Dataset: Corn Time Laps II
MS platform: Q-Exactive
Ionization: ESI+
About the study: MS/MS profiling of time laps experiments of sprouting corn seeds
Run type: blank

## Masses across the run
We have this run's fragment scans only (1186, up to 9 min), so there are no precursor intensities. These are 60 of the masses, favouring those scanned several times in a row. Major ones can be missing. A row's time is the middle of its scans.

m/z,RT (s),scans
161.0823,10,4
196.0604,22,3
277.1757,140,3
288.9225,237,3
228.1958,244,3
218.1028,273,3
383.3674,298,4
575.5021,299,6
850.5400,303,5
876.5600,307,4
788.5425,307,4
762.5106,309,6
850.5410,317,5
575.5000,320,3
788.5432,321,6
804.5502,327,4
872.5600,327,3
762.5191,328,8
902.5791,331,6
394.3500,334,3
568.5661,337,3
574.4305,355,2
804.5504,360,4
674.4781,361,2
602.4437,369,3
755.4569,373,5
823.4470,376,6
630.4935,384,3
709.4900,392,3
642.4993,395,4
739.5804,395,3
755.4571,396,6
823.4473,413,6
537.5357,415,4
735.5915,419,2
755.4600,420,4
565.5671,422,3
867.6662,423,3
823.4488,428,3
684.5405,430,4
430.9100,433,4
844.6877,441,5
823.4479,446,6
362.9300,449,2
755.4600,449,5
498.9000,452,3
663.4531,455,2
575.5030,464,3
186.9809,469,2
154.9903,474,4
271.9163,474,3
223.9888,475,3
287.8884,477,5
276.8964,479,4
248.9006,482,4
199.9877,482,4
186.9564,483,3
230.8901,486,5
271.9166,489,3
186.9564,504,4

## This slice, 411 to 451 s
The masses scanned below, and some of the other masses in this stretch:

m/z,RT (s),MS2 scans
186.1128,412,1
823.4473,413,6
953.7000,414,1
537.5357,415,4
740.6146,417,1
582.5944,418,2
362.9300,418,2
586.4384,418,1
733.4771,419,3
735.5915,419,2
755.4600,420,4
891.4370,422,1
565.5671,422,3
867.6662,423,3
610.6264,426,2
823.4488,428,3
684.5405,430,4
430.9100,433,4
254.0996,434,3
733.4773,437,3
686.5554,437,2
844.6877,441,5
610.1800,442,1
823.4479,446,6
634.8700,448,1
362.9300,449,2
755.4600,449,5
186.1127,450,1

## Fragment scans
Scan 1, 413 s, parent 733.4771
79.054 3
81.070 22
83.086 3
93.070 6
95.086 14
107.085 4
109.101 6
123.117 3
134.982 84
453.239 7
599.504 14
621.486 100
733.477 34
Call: Tentative composition C40H71NaO8P+. Confidence 0.76.
Peaks:
  733.477 = C40H71NaO8P+ precursor
  134.982 = CH5NaO4P+
  109.101 = C8H13+
  95.086 = C7H11+
  93.070 = C7H9+
  81.070 = C6H9+

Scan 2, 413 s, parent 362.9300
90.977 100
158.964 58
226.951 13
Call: Likely salt cluster ion. Confidence 0.97.

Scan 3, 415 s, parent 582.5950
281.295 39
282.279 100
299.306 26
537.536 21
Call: Tentatively N-[2-(hexadecanoylamino)ethyl]octadecanamide, CCCCCCCCCCCCCCCCCC(=O)NCCNC(=O)CCCCCCCCCCCCCCC or a related isomer (C36H72N2O2, [M+NH4]+). Confidence 0.65.
Peaks:
  537.536 = C34H69N2O2+
  299.306 = C18H39N2O+
  282.279 = C18H36NO+
  281.295 = C18H37N2+

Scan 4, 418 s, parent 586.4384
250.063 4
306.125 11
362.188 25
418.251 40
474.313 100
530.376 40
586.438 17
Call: Likely formula C36H60NO3P ([M+H]+, ion C36H61NO3P+). Confidence 0.82.
Peaks:
  586.438 = C36H61NO3P+ precursor
  530.376 = C32H53NO3P+
  474.313 = C28H45NO3P+
  418.251 = C24H37NO3P+
  362.188 = C20H29NO3P+
  306.125 = C16H21NO3P+
Structure candidates for C36H60NO3P [M+H]+, most likely first:
  CCCCN(CCCC)P(=O)(Oc1ccc(C(C)(C)C)cc1C(C)(C)C)Oc1ccc(C(C)(C)C)cc1C(C)(C)C (in silico) 0.11
  CC(C)(C)c1cc(C(C)(C)C)c(OP(N)(=O)Oc2c(C(C)(C)C)cc(C(C)(C)C)cc2C(C)(C)C)c(C(C)(C)C)c1 (in silico) 0.03
  something else 0.86

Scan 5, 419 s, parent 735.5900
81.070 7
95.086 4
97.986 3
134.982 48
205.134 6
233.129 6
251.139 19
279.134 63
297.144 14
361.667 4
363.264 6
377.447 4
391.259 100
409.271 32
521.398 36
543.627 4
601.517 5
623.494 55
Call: Small ions: 81.070 C6H9+. Formula candidates: C43H79N2O7+ 0.24. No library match.

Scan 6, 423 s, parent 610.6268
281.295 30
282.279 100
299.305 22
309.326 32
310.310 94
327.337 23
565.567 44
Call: Neutral losses: C2H7N to 565.567. Formula candidates: C38H80N3O2+ 0.13. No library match.

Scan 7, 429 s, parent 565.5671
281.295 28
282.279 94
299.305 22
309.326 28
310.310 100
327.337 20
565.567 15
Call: This mass peaks at the same time as that of scan 3, and the two masses fit one molecule, C36H72N2O2, as [M+NH4]+ there and [M+H]+ here. [M+H]+ of C36H72N2O2; probably N-[2-(hexadecanoylamino)ethyl]octadecanamide, CCCCCCCCCCCCCCCCCC(=O)NCCNC(=O)CCCCCCCCCCCCCCC or a near isomer. Confidence 0.73.
Peaks:
  565.567 = C36H73N2O2+ precursor
  327.337 = C20H43N2O+
  310.310 = C20H40NO+
  309.326 = C20H41N2+
  299.305 = C18H39N2O+
  282.279 = C18H36NO+
  281.295 = C18H37N2+

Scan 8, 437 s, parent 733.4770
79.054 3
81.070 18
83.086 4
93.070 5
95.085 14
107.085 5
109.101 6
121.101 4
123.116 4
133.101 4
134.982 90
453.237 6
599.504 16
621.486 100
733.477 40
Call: Tentative composition C40H71NaO8P+. Confidence 0.76.
Peaks:
  733.477 = C40H71NaO8P+ precursor
  453.237 = C22H39NaO6P+
  134.982 = CH5NaO4P+
  123.116 = C9H15+
  121.101 = C9H13+
  109.101 = C8H13+
  107.085 = C8H11+
  95.085 = C7H11+
  93.070 = C7H9+
  81.070 = C6H9+

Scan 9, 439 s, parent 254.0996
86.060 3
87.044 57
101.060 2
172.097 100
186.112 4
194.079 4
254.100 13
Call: [M+Na]+ of C10H17NO5; best candidate, uncertain: 2-[acetyl(2-acetyloxyethyl)amino]ethyl acetate, CC(=O)OCCN(CCOC(C)=O)C(C)=O. Confidence 0.65.
Peaks:
  254.100 = C10H17NNaO5+ precursor
  194.079 = C8H13NNaO3+
  172.097 = C8H14NO3+
  87.044 = C4H7O2+
Structure candidates for C10H17NO5 [M+Na]+, most likely first:
  2-[acetyl(2-acetyloxyethyl)amino]ethyl acetate, CC(=O)OCCN(CCOC(C)=O)C(C)=O 0.65
  something else 0.35

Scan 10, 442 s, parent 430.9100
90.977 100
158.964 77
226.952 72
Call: Likely salt cluster ion. Confidence 0.80.

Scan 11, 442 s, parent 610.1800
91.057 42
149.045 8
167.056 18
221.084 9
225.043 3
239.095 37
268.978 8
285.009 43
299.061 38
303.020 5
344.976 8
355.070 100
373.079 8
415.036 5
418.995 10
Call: Likely siloxane background ion. Confidence 0.95.

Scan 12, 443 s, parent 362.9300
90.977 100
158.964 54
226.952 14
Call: Likely salt cluster ion. Confidence 0.97.

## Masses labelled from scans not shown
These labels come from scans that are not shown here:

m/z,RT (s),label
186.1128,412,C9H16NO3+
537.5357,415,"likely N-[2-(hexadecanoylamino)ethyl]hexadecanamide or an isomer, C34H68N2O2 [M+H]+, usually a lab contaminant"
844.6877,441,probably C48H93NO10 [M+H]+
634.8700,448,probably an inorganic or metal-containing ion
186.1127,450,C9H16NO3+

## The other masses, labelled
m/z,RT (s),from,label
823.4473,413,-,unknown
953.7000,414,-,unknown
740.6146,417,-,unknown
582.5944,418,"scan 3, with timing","probably [M+NH4]+ of the molecule that gives 565.5671 (likely N-[2-(hexadecanoylamino)ethyl]octadecanamide or an isomer), usually a lab contaminant"
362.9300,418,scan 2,probably a salt cluster ion
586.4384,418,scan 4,probably C36H60NO3P [M+H]+
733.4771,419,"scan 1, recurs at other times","tentatively C40H71NaO8P+ (perhaps background, or a peak's tail)"
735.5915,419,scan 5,unknown
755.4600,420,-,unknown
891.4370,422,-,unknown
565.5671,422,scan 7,"likely N-[2-(hexadecanoylamino)ethyl]octadecanamide or an isomer, C36H72N2O2 [M+H]+, usually a lab contaminant"
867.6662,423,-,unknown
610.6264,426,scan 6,unknown
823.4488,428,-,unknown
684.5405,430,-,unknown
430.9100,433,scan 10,probably a salt cluster ion
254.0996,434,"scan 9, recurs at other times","tentatively 2-[acetyl(2-acetyloxyethyl)amino]ethyl acetate, C10H17NO5 [M+Na]+, usually a lab contaminant (perhaps background, or a peak's tail)"
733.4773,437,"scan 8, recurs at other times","tentatively C40H71NaO8P+ (perhaps background, or a peak's tail)"
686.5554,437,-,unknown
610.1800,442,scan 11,probably a siloxane background ion
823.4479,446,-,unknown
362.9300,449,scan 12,probably a salt cluster ion
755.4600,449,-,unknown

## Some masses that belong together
- At 422 s, 2 masses probably come from one molecule, likely N-[2-(hexadecanoylamino)ethyl]octadecanamide or an isomer (C36H72N2O2), usually a lab contaminant: 565.5671 [M+H]+ and 582.5944 [M+NH4]+.